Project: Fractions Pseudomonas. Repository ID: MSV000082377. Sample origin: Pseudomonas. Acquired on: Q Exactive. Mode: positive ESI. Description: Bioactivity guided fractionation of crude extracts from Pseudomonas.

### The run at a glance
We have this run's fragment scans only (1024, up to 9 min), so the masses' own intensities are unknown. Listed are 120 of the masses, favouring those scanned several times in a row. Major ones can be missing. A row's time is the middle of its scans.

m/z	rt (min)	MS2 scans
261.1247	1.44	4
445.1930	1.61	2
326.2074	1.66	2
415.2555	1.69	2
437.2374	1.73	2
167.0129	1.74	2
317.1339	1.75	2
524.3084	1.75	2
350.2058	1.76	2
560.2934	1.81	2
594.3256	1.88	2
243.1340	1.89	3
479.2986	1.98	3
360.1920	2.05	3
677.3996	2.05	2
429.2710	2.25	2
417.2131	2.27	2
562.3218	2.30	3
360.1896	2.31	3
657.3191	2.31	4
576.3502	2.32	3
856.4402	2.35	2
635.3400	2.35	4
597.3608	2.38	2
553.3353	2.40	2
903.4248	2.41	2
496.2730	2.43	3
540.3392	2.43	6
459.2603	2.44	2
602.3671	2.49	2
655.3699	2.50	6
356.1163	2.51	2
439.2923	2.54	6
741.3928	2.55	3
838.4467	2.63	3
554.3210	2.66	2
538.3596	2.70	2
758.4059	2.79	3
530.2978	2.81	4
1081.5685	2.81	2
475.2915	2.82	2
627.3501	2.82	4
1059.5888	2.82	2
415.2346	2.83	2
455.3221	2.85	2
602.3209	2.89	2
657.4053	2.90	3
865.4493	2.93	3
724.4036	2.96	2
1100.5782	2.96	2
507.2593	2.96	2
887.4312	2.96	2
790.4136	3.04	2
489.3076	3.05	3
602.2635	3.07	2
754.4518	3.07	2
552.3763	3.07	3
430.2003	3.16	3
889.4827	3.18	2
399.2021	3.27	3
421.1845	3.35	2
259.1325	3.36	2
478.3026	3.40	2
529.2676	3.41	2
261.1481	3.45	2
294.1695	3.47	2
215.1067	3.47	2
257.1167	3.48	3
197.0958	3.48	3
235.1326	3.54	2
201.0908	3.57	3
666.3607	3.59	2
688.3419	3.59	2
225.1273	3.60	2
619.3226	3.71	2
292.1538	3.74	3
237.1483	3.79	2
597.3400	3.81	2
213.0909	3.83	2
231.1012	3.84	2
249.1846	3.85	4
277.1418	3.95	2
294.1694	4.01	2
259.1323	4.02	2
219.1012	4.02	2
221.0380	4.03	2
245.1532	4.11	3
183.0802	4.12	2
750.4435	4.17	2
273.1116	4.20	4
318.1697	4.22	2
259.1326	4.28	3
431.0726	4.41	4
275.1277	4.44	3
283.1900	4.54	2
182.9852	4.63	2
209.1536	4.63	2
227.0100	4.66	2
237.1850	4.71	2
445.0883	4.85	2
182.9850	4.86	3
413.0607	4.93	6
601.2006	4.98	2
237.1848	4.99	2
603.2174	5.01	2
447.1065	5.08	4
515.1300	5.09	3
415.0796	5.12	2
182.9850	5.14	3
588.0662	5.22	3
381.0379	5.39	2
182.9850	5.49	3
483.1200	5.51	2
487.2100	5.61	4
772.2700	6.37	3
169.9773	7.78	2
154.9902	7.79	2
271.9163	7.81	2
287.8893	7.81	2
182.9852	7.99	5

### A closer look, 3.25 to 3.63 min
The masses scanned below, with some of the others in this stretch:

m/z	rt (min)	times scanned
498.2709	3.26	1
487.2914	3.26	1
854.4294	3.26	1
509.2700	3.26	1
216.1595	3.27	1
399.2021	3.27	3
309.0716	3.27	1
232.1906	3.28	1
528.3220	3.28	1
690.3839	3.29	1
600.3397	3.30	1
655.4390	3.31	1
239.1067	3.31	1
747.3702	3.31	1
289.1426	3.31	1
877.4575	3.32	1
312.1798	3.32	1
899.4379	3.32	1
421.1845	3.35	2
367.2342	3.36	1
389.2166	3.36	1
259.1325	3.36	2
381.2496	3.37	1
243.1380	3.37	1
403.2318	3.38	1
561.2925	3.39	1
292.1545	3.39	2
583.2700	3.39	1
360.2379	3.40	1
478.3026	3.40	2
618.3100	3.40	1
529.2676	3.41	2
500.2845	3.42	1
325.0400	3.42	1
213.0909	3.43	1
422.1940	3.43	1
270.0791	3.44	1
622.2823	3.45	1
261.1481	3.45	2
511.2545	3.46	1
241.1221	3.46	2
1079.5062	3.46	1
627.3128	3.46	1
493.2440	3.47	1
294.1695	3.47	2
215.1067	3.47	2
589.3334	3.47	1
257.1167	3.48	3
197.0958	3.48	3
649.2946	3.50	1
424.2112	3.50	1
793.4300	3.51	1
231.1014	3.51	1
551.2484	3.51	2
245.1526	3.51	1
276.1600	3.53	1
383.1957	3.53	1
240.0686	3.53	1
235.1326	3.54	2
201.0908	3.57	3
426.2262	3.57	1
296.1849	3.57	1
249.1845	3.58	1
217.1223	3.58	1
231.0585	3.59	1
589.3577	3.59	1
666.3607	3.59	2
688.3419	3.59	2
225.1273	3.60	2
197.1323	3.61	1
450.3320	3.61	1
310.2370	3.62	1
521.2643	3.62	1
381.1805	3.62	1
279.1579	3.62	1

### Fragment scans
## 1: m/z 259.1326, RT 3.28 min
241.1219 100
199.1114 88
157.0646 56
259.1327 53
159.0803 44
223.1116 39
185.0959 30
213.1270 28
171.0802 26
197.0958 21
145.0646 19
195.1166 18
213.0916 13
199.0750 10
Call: The ion is C16H19O3+.
Peaks:
  145.0646 C10H9O+ (loss of C6H10O2)
  157.0646 C11H9O+ (loss of C5H10O2)
  159.0803 C11H11O+ (loss of C5H8O2)
  171.0802 C12H11O+ (loss of C4H8O2)
  185.0959 C13H13O+ (loss of C3H6O2)
  195.1166 C15H15+ (loss of CH2O2 + H2O)
  197.0958 C14H13O+ (loss of C2H6O2)
  199.0750 C13H11O2+ (loss of C3H8O)
  199.1114 C14H15O+ (loss of C2H4O2)
  213.0916 C14H13O2+ (loss of C2H6O)
  213.1270 C15H17O+ (loss of CH2O2)
  223.1116 C16H15O+ (loss of 2 H2O)
  241.1219 C16H17O2+ (loss of H2O)
  259.1327 C16H19O3+ precursor

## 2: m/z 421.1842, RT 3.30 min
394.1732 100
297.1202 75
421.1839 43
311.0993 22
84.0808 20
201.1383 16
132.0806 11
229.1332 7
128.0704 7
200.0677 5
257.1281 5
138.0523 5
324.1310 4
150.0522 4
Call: Best ion formula, uncertain: C21H26N4NaO4+.
Peaks:
  84.0808 C5H10N+
  128.0704 C6H10NO2+
  132.0806 C9H10N+
  138.0523 C5H9NNaO2+
  200.0677 C10H11NNaO2+
  201.1383 C13H17N2+
  229.1332 C14H17N2O+ (loss of C7H9N2NaO3)
  257.1281 C15H17N2O2+ (loss of C6H9N2NaO2)
  297.1202 C15H18N2NaO3+ (loss of C6H8N2O)
  311.0993 C15H16N2NaO4+ (loss of C6H10N2)
  324.1310 C16H19N3NaO3+ (loss of C5H7NO)
  394.1732 C20H25N3NaO4+ (loss of HCN)
  421.1839 C21H26N4NaO4+ precursor

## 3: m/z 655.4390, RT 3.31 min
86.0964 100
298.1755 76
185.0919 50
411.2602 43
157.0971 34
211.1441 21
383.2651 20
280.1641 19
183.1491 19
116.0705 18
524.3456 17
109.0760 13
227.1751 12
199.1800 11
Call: Likely formula C32H58N6O8 ([M+H]+, ion C32H59N6O8+).
Peaks:
  86.0964 C5H12N+
  109.0760 C6H9N2+
  116.0705 C5H10NO2+
  157.0971 C7H13N2O2+
  183.1491 C10H19N2O+
  185.0919 C8H13N2O3+
  199.1800 C11H23N2O+
  211.1441 C11H19N2O2+
  227.1751 C12H23N2O2+
  298.1755 C14H24N3O4+
  411.2602 C20H35N4O5+

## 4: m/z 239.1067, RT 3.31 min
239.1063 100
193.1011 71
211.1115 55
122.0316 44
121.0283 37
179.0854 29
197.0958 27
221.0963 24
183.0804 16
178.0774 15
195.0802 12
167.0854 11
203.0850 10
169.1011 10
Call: The ion is C16H15O2+.
Peaks:
  121.0283 C7H5O2+ (loss of C9H10)
  167.0854 C13H11+ (loss of C3H4O2)
  169.1011 C13H13+ (loss of C3H2O2)
  178.0774 C14H10+•
  179.0854 C14H11+ (loss of C2H4O2)
  183.0804 C13H11O+ (loss of C3H4O)
  193.1011 C15H13+ (loss of CH2O2)
  195.0802 C14H11O+ (loss of C2H4O)
  197.0958 C14H13O+ (loss of C2H2O)
  203.0850 C16H11+ (loss of 2 H2O)
  211.1115 C15H15O+ (loss of CO)
  221.0963 C16H13O+ (loss of H2O)
  239.1063 C16H15O2+ precursor

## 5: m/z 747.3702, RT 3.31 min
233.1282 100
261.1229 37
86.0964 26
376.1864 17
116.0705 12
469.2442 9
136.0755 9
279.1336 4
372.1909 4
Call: Likely formula C39H50N6O9 ([M+H]+, ion C39H51N6O9+). Likely class: Polypeptides.
Possible structures for C39H50N6O9 [M+H]+ (probability):
  18% CC(C)CC(NC(=O)C(Cc1ccccc1)NC(=O)C1CCC(=O)N1)C(=O)N1CCCC1C(=O)NC(Cc1ccc(O)cc1)C(=O)N1CCCC1C(=O)O (in silico)
  82% not listed
Peaks:
  86.0964 C5H12N+
  116.0705 C5H10NO2+
  136.0755 C8H10NO+
  233.1282 C13H17N2O2+
  261.1229 C14H17N2O3+
  376.1864 C19H26N3O5+

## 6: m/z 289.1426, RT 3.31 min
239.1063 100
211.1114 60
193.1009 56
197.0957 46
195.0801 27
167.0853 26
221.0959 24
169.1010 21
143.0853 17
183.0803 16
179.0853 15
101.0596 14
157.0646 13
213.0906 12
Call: The ion is C17H21O4+.
Peaks:
  101.0596 C5H9O2+ (loss of C12H12O2)
  143.0853 C11H11+ (loss of C6H10O4)
  157.0646 C11H9O+ (loss of C6H12O3)
  167.0853 C13H11+ (loss of C4H10O4)
  169.1010 C13H13+ (loss of C4H8O4)
  179.0853 C14H11+
  183.0803 C13H11O+ (loss of C4H10O3)
  193.1009 C15H13+
  195.0801 C14H11O+
  197.0957 C14H13O+ (loss of C3H8O3)
  211.1114 C15H15O+ (loss of C2H6O3)
  213.0906 C14H13O2+ (loss of C3H8O2)
  221.0959 C16H13O+
  239.1063 C16H15O2+

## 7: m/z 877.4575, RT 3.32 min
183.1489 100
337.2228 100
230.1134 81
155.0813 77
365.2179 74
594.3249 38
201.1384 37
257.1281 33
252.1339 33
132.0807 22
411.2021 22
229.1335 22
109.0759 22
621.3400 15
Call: Fragments with one fitting formula: 132.0807 C9H10N+, 109.0759 C6H9N2+. Formula: undetermined. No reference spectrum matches.

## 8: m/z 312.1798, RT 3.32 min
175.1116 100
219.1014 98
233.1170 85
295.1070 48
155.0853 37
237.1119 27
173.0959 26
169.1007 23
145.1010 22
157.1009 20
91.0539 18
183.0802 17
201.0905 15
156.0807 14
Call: Likely formula C16H22O5 ([M+NH4]+, ion C16H26NO5+).
Peaks:
  91.0539 C7H7+
  145.1010 C11H13+ (loss of C5H13NO5)
  155.0853 C12H11+
  156.0807 C11H10N+
  157.1009 C12H13+
  169.1007 C13H13+
  175.1116 C12H15O+ (loss of C4H11NO4)
  183.0802 C13H11O+
  201.0905 C13H13O2+
  219.1014 C13H15O3+
  233.1170 C14H17O3+
  237.1119 C13H17O4+ (loss of C3H9NO)

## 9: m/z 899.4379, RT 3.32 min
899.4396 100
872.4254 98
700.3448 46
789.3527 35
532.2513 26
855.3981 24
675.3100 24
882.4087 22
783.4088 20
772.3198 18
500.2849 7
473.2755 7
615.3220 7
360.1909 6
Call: Neutral losses: NH3 to 882.4087, HCN to 872.4254. Formula: undetermined. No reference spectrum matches.

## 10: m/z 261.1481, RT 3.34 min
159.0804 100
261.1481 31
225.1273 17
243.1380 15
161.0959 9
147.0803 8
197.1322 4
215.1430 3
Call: The ion is C16H21O3+.
Peaks:
  147.0803 C10H11O+ (loss of C6H10O2)
  159.0804 C11H11O+ (loss of C5H10O2)
  161.0959 C11H13O+ (loss of C5H8O2)
  197.1322 C15H17+ (loss of CH2O2 + H2O)
  225.1273 C16H17O+ (loss of 2 H2O)
  243.1380 C16H19O2+ (loss of H2O)
  261.1481 C16H21O3+ precursor

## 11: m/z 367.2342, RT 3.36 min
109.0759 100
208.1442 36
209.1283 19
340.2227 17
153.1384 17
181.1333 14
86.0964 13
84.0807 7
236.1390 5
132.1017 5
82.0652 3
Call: Best ion formula, uncertain: C18H31N4O4+.
Peaks:
  84.0807 C5H10N+
  86.0964 C5H12N+
  109.0759 C6H9N2+
  132.1017 C6H14NO2+
  153.1384 C9H17N2+
  181.1333 C10H17N2O+ (loss of C8H14N2O3)
  208.1442 C11H18N3O+ (loss of C7H13NO3)
  209.1283 C11H17N2O2+ (loss of C7H14N2O2)
  236.1390 C12H18N3O2+ (loss of C6H13NO2)
  340.2227 C17H30N3O4+ (loss of HCN)

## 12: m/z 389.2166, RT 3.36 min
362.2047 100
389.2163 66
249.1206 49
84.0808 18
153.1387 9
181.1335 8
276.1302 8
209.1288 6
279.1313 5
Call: Likely formula C18H30N4O4 ([M+Na]+, ion C18H30N4NaO4+).
Peaks:
  84.0808 C5H10N+
  153.1387 C9H17N2+
  181.1335 C10H17N2O+
  209.1288 C11H17N2O2+ (loss of C7H13N2NaO2)
  249.1206 C11H18N2NaO3+ (loss of C7H12N2O)
  279.1313 C12H20N2NaO4+ (loss of C6H10N2)
  362.2047 C17H29N3NaO4+ (loss of HCN)
  389.2163 C18H30N4NaO4+ precursor

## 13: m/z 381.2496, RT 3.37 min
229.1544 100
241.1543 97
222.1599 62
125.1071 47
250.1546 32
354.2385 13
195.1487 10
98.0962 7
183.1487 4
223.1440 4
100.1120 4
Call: Best ion formula, uncertain: C19H33N4O4+.
Peaks:
  98.0962 C6H12N+
  125.1071 C7H13N2+
  183.1487 C10H19N2O+ (loss of C9H14N2O3)
  195.1487 C11H19N2O+ (loss of C8H14N2O3)
  222.1599 C12H20N3O+ (loss of C7H13NO3)
  229.1544 C11H21N2O3+ (loss of C8H12N2O)
  241.1543 C12H21N2O3+ (loss of C7H12N2O)
  250.1546 C13H20N3O2+ (loss of C6H13NO2)
  354.2385 C18H32N3O4+ (loss of HCN)

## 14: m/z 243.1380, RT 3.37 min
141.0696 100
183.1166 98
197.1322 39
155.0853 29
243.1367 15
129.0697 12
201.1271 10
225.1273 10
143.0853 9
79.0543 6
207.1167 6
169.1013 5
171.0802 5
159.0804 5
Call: The ion is C16H19O2+.
Possible structures (probability):
  38% 6-[2-[(E)-3-hydroxybut-1-enyl]phenyl]hex-5-enoic acid, CC(O)C=Cc1ccccc1C=CCCCC(=O)O as [M+H-H2O]+
  4% O=C1CCC2(O1)C1CCC2Cc2ccccc2C1 as [M+H]+
  3% O=C(O)CCC1(O)C2CCC1Cc1ccccc1C2 as [M+H-H2O]+
  55% not listed
Peaks:
  79.0543 C6H7+ (loss of C10H12O2)
  129.0697 C10H9+ (loss of C6H10O2)
  141.0696 C11H9+ (loss of C5H10O2)
  143.0853 C11H11+ (loss of C5H8O2)
  155.0853 C12H11+ (loss of C4H8O2)
  159.0804 C11H11O+ (loss of C5H8O)
  169.1013 C13H13+ (loss of C3H6O2)
  171.0802 C12H11O+ (loss of C4H8O)
  183.1166 C14H15+ (loss of C2H4O2)
  197.1322 C15H17+ (loss of CH2O2)
  201.1271 C14H17O+ (loss of C2H2O)
  207.1167 C16H15+ (loss of 2 H2O)
  225.1273 C16H17O+ (loss of H2O)
  243.1367 C16H19O2+ precursor

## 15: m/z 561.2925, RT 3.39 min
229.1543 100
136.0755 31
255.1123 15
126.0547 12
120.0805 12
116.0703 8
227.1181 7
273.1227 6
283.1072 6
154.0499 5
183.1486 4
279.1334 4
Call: Fragments with one fitting formula: 154.0499 C7H8NO3+, 120.0805 C8H10N+, 116.0703 C5H10NO2+. Formula: undetermined. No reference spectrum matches.

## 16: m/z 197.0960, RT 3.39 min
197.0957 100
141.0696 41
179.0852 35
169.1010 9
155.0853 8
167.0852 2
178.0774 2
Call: The ion is C14H13O+.
Peaks:
  141.0696 C11H9+ (loss of C3H4O)
  155.0853 C12H11+ (loss of C2H2O)
  167.0852 C13H11+ (loss of CH2O)
  169.1010 C13H13+ (loss of CO)
  179.0852 C14H11+ (loss of H2O)
  197.0957 C14H13O+ precursor

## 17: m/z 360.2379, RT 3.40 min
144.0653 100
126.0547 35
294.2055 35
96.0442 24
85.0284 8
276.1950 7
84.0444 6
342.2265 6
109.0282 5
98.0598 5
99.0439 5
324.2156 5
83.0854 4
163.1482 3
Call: The ion is C18H34NO6+.
Peaks:
  83.0854 C6H11+
  84.0444 C4H6NO+
  85.0284 C4H5O2+
  96.0442 C5H6NO+
  98.0598 C5H8NO+
  99.0439 C5H7O2+
  109.0282 C6H5O2+
  126.0547 C6H8NO2+
  144.0653 C6H10NO3+
  276.1950 C17H26NO2+
  294.2055 C17H28NO3+
  324.2156 C18H30NO4+ (loss of 2 H2O)
  342.2265 C18H32NO5+ (loss of H2O)

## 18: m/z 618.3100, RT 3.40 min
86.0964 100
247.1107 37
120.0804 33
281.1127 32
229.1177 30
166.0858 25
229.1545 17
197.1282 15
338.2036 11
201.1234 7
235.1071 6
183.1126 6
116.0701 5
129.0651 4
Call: Fragments with one fitting formula: 120.0804 C8H10N+, 86.0964 C5H12N+. Formula: undetermined. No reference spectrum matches.

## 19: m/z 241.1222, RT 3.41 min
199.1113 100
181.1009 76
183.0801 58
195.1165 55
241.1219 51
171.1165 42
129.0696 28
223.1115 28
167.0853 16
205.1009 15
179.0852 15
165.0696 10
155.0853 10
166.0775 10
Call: The ion is C16H17O2+.
Peaks:
  129.0696 C10H9+ (loss of C6H8O2)
  155.0853 C12H11+ (loss of C4H6O2)
  165.0696 C13H9+ (loss of C3H8O2)
  167.0853 C13H11+ (loss of C3H6O2)
  171.1165 C13H15+ (loss of C3H2O2)
  179.0852 C14H11+ (loss of C2H6O2)
  181.1009 C14H13+ (loss of C2H4O2)
  183.0801 C13H11O+ (loss of C3H6O)
  195.1165 C15H15+ (loss of CH2O2)
  199.1113 C14H15O+ (loss of C2H2O)
  205.1009 C16H13+ (loss of 2 H2O)
  223.1115 C16H15O+ (loss of H2O)
  241.1219 C16H17O2+ precursor

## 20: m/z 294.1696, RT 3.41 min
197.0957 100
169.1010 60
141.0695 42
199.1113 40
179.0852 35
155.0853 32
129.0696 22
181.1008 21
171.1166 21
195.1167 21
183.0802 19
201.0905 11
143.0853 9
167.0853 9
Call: Likely formula C16H20O4 ([M+NH4]+, ion C16H24NO4+).
Peaks:
  129.0696 C10H9+ (loss of C6H15NO4)
  141.0695 C11H9+
  143.0853 C11H11+ (loss of C5H13NO4)
  155.0853 C12H11+
  167.0853 C13H11+
  169.1010 C13H13+
  171.1166 C13H15+ (loss of C3H9NO4)
  179.0852 C14H11+
  181.1008 C14H13+
  183.0802 C13H11O+
  195.1167 C15H15+
  197.0957 C14H13O+
  199.1113 C14H15O+
  201.0905 C13H13O2+

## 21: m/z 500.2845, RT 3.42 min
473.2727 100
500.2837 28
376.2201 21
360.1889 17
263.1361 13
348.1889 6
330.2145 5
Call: Likely formula C24H39N5O5 ([M+Na]+, ion C24H39N5NaO5+). Another ion of the same compound would help confirm this.
Peaks:
  348.1889 C16H27N3NaO4+ (loss of C8H12N2O)
  360.1889 C17H27N3NaO4+ (loss of C7H12N2O)
  376.2201 C18H31N3NaO4+ (loss of C6H8N2O)
  473.2727 C23H38N4NaO5+ (loss of HCN)
  500.2837 C24H39N5NaO5+ precursor

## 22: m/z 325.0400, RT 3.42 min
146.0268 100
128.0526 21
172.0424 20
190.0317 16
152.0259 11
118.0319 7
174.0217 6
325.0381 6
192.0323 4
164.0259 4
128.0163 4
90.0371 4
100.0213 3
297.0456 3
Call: Candidate ion formulas, none certain: C13H14N2O4PS+ 0.46. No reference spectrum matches.

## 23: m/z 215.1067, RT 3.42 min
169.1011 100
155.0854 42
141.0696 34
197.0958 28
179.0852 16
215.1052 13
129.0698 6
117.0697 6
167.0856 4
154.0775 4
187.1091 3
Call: The ion is C14H15O2+.
Peaks:
  117.0697 C9H9+ (loss of C5H6O2)
  129.0698 C10H9+ (loss of C4H6O2)
  141.0696 C11H9+ (loss of C3H6O2)
  155.0854 C12H11+ (loss of C2H4O2)
  169.1011 C13H13+ (loss of CH2O2)
  179.0852 C14H11+ (loss of 2 H2O)
  197.0958 C14H13O+ (loss of H2O)
  215.1052 C14H15O2+ precursor

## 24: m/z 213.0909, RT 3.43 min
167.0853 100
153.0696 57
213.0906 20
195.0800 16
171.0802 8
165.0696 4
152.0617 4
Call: The ion is C14H13O2+.
Peaks:
  153.0696 C12H9+ (loss of C2H4O2)
  167.0853 C13H11+ (loss of CH2O2)
  171.0802 C12H11O+ (loss of C2H2O)
  195.0800 C14H11O+ (loss of H2O)
  213.0906 C14H13O2+ precursor

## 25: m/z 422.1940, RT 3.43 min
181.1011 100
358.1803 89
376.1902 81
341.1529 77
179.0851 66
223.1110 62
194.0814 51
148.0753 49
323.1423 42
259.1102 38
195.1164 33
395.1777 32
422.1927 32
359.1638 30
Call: Candidate ion formulas, none certain: C25H28NO5+ 0.21; C17H32N3O7S+ 0.14. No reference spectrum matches.

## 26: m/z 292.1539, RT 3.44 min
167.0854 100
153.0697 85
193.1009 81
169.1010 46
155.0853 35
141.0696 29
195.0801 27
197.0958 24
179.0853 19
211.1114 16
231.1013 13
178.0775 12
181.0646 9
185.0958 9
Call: The ion is C16H22NO4+.
Peaks:
  141.0696 C11H9+ (loss of C5H13NO4)
  153.0697 C12H9+
  155.0853 C12H11+ (loss of C4H11NO4)
  167.0854 C13H11+
  169.1010 C13H13+ (loss of C3H9NO4)
  178.0775 C14H10+•
  179.0853 C14H11+
  181.0646 C13H9O+
  185.0958 C13H13O+ (loss of C3H9NO3)
  193.1009 C15H13+
  195.0801 C14H11O+
  197.0958 C14H13O+
  211.1114 C15H15O+
  231.1013 C14H15O3+ (loss of C2H7NO)

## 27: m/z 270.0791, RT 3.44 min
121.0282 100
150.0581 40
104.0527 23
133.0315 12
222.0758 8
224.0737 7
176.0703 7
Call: [M+H]+ of C12H15NO4S, probably 2-[(2-hydroxybenzoyl)amino]-4-methylsulfanylbutanoic acid, CSCCC(NC(=O)c1ccccc1O)C(=O)O.
Possible structures for C12H15NO4S [M+H]+ (probability):
  77% 2-[(2-hydroxybenzoyl)amino]-4-methylsulfanylbutanoic acid, CSCCC(NC(=O)c1ccccc1O)C(=O)O
  3% 2-[(4-hydroxybenzoyl)amino]-4-methylsulfanylbutanoic acid, CSCCC(NC(=O)c1ccc(O)cc1)C(=O)O
  20% not listed
Peaks:
  104.0527 C4H10NS+ (loss of C8H6O4)
  121.0282 C7H5O2+ (*C(=O)c1ccccc1O)
  133.0315 C5H9O2S+ (*C(CCSC)C(=O)O)
  150.0581 C5H12NO2S+ (*NC(CCSC)C(=O)O)
  176.0703 C10H10NO2+ (loss of C2H6O2S)
  222.0758 C11H12NO4+ (loss of CH4S)
  224.0737 C11H14NO2S+ (loss of CH2O2)

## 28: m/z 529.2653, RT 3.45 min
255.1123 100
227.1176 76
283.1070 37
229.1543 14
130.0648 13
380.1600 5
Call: Likely formula C27H36N4O7 ([M+H]+, ion C27H37N4O7+). Another ion of the same compound would help confirm this.
Peaks:
  130.0648 C9H8N+
  227.1176 C14H15N2O+
  229.1543 C11H21N2O3+
  255.1123 C15H15N2O2+
  283.1070 C16H15N2O3+
  380.1600 C21H22N3O4+ (loss of C6H15NO3)

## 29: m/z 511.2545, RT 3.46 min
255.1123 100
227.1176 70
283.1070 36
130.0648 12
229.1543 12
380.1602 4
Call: Likely formula C27H34N4O6 ([M+H]+, ion C27H35N4O6+).
Peaks:
  130.0648 C9H8N+
  227.1176 C14H15N2O+
  229.1543 C11H21N2O3+
  255.1123 C15H15N2O2+
  283.1070 C16H15N2O3+
  380.1602 C21H22N3O4+ (loss of C6H13NO2)

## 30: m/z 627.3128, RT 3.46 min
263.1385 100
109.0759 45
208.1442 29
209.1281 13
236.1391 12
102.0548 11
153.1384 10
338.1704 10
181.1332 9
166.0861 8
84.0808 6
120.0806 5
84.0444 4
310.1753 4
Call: Fragments with one fitting formula: 153.1384 C9H17N2+, 109.0759 C6H9N2+, 102.0548 C4H8NO2+, 84.0808 C5H10N+. Formula: undetermined. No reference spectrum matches.

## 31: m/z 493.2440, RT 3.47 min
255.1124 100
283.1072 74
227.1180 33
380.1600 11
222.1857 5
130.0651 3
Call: Comes out with scan 29, and together they fit one molecule, C27H34N4O6, as [M+H]+ there and [M+H-H2O]+ here. The ion is then C27H33N4O5+.
Peaks:
  222.1857 C14H24NO+
  227.1180 C14H15N2O+
  255.1124 C15H15N2O2+
  283.1072 C16H15N2O3+
  380.1600 C21H22N3O4+ (loss of C6H11NO)

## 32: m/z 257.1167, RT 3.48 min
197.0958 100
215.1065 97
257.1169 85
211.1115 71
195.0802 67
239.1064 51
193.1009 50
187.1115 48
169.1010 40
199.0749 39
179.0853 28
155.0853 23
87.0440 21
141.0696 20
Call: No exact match. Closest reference: 8-hydroxy-3-(4-oxopentyl)-3,4-dihydroisochromen-1-one, CC(=O)CCCC1Cc2cccc(O)c2C(=O)O1 ([M+H-H2O]+ 231.1016), shifted by +26.0157 (+C2H2). (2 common, 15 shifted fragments) Ion formula C16H17O3+. Treat the relationship as a lead only.
Peaks:
  155.0853 C12H11+ (loss of C4H6O3)
  169.1010 C13H13+ (loss of C3H4O3)
  187.1115 C13H15O+ (loss of C3H2O2)
  193.1009 C15H13+ (loss of CH2O2 + H2O)
  195.0802 C14H11O+ (loss of C2H6O2)
  197.0958 C14H13O+ (loss of C2H4O2)
  199.0749 C13H11O2+ (loss of C3H6O)
  211.1115 C15H15O+ (loss of CH2O2)
  215.1065 C14H15O2+ (loss of C2H2O)
  239.1064 C16H15O2+ (loss of H2O)
  257.1169 C16H17O3+ precursor

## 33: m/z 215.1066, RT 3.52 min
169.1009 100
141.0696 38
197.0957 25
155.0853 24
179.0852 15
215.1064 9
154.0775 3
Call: The ion is C14H15O2+.
Peaks:
  141.0696 C11H9+ (loss of C3H6O2)
  155.0853 C12H11+ (loss of C2H4O2)
  169.1009 C13H13+ (loss of CH2O2)
  179.0852 C14H11+ (loss of 2 H2O)
  197.0957 C14H13O+ (loss of H2O)
  215.1064 C14H15O2+ precursor

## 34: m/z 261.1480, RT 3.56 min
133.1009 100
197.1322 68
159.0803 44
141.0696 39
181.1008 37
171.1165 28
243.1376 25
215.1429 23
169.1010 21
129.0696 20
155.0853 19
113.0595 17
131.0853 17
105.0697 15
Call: Likely formula C16H20O3 ([M+H]+, ion C16H21O3+).
Possible structures for C16H20O3 [M+H]+ (probability):
  6% 5-(2-methyl-1-oxo-3,4-dihydronaphthalen-2-yl)pentanoic acid, CC1(CCCCC(=O)O)CCc2ccccc2C1=O
  5% Lahorenoic acid A, CC(=O)C=Cc1ccccc1CCCCCC(=O)O
  89% not listed
Peaks:
  105.0697 C8H9+ (loss of C8H12O3)
  113.0595 C6H9O2+ (loss of C10H12O)
  129.0696 C10H9+ (loss of C6H12O3)
  131.0853 C10H11+ (loss of C6H10O3)
  133.1009 C10H13+ (loss of C6H8O3)
  141.0696 C11H9+ (loss of C5H12O3)
  155.0853 C12H11+ (loss of C4H10O3)
  159.0803 C11H11O+ (loss of C5H10O2)
  169.1010 C13H13+ (loss of C3H8O3)
  171.1165 C13H15+ (loss of C3H6O3)
  181.1008 C14H13+
  197.1322 C15H17+ (loss of CH2O2 + H2O)
  215.1429 C15H19O+ (loss of CH2O2)
  243.1376 C16H19O2+ (loss of H2O)

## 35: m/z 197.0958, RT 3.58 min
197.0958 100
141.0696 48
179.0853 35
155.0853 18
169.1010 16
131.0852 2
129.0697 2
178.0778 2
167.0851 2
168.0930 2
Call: The ion is C14H13O+.
Peaks:
  129.0697 C10H9+ (loss of C4H4O)
  131.0852 C10H11+ (loss of C4H2O)
  141.0696 C11H9+ (loss of C3H4O)
  155.0853 C12H11+ (loss of C2H2O)
  169.1010 C13H13+ (loss of CO)
  179.0853 C14H11+ (loss of H2O)
  197.0958 C14H13O+ precursor

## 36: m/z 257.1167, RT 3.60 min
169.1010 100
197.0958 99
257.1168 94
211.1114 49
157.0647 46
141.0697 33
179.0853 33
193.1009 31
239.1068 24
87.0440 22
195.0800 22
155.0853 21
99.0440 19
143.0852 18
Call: The ion is C16H17O3+.
Peaks:
  87.0440 C4H7O2+ (loss of C12H10O)
  99.0440 C5H7O2+ (loss of C11H10O)
  141.0697 C11H9+ (loss of C5H8O3)
  143.0852 C11H11+ (loss of C5H6O3)
  155.0853 C12H11+ (loss of C4H6O3)
  157.0647 C11H9O+ (loss of C5H8O2)
  169.1010 C13H13+ (loss of C3H4O3)
  179.0853 C14H11+ (loss of C2H6O3)
  193.1009 C15H13+ (loss of CH2O2 + H2O)
  195.0800 C14H11O+ (loss of C2H6O2)
  197.0958 C14H13O+ (loss of C2H4O2)
  211.1114 C15H15O+ (loss of CH2O2)
  239.1068 C16H15O2+ (loss of H2O)
  257.1168 C16H17O3+ precursor

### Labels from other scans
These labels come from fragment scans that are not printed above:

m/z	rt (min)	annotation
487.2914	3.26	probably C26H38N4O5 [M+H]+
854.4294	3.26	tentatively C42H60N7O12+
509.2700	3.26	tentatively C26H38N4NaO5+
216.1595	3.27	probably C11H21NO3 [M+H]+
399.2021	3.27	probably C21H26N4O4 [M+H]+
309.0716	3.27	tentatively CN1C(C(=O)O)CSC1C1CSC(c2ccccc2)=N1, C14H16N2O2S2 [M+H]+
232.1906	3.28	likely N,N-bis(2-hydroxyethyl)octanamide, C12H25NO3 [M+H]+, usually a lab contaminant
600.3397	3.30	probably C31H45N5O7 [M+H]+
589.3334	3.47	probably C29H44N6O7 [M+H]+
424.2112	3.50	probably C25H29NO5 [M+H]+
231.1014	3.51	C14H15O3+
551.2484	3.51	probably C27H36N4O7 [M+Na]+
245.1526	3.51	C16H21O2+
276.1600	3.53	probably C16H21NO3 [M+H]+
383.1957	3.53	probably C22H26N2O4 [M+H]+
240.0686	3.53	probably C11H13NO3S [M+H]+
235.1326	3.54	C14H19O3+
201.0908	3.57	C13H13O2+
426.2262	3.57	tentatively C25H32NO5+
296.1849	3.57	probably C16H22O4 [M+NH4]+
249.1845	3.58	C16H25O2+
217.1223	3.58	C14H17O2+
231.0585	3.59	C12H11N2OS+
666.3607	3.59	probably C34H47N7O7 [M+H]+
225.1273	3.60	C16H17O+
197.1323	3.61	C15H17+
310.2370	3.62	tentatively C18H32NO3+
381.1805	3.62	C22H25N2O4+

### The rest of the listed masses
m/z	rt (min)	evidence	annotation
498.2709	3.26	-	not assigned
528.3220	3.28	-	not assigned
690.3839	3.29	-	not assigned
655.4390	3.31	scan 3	probably C32H58N6O8 [M+H]+
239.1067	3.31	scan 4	C16H15O2+
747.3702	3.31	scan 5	probably C39H50N6O9 [M+H]+
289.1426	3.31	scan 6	C17H21O4+
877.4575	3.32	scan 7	not assigned
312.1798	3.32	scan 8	probably C16H22O5 [M+NH4]+
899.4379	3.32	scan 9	not assigned
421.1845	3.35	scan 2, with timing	probably [M+Na]+ of the molecule that gives 399.2021 (C21H26N4O4)
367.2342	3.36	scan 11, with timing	probably [M+H]+ of the molecule that gives 389.2166 (C18H30N4O4)
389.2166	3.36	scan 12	probably C18H30N4O4 [M+Na]+
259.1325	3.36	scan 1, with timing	probably [M+H-2H2O]+ of the molecule that gives 312.1798 (C16H22O5)
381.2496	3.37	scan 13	tentatively C19H33N4O4+
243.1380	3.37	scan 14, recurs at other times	C16H19O2+ (perhaps background, or a peak's tail)
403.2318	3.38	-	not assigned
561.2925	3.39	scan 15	not assigned
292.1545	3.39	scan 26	C16H22NO4+
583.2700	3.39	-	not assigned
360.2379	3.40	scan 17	C18H34NO6+
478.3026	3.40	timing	probably [M+H]+ of the molecule that gives 500.2845 (C24H39N5O5)
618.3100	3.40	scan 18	not assigned
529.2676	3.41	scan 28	probably C27H36N4O7 [M+H]+
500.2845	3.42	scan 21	probably C24H39N5O5 [M+Na]+
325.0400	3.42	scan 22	not assigned
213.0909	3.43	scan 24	C14H13O2+
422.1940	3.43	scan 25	not assigned
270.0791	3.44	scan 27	likely 2-[(2-hydroxybenzoyl)amino]-4-methylsulfanylbutanoic acid, C12H15NO4S [M+H]+
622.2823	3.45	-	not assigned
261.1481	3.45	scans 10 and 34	probably C16H20O3 [M+H]+
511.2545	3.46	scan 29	probably C27H34N4O6 [M+H]+
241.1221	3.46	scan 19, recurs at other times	C16H17O2+ (perhaps background, or a peak's tail)
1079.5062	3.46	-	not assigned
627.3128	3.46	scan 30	not assigned
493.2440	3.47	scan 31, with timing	probably [M+H-H2O]+ of the molecule that gives 511.2545 (C27H34N4O6)
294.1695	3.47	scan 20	probably C16H20O4 [M+NH4]+
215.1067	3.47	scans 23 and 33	C14H15O2+
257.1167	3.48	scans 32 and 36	C16H17O3+
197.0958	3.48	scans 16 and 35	C14H13O+
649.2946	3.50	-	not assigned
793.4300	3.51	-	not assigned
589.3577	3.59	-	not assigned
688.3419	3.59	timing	probably [M+Na]+ of the molecule that gives 666.3607 (C34H47N7O7)
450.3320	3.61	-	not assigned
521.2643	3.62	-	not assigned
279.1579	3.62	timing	probably [M+H]+ of the molecule that gives 296.1849 (C16H22O4)

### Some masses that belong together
- At 3.27 min, 2 masses probably come from one molecule, C21H26N4O4: 399.2021 [M+H]+ and 421.1845 [M+Na]+.
- At 3.32 min, 2 masses probably come from one molecule, C16H22O5: 312.1798 [M+NH4]+ and 259.1325 [M+H-2H2O]+.
- At 3.36 min, 2 masses probably come from one molecule, C18H30N4O4: 389.2166 [M+Na]+ and 367.2342 [M+H]+.
- At 3.42 min, 2 masses probably come from one molecule, C24H39N5O5: 500.2845 [M+Na]+ and 478.3026 [M+H]+.
- At 3.46 min, 2 masses probably come from one molecule, C27H34N4O6: 511.2545 [M+H]+ and 493.2440 [M+H-H2O]+.
- At 3.57 min, 2 masses probably come from one molecule, C16H22O4: 296.1849 [M+NH4]+ and 279.1579 [M+H]+.
- At 3.59 min, 2 masses probably come from one molecule, C34H47N7O7: 666.3607 [M+H]+ and 688.3419 [M+Na]+.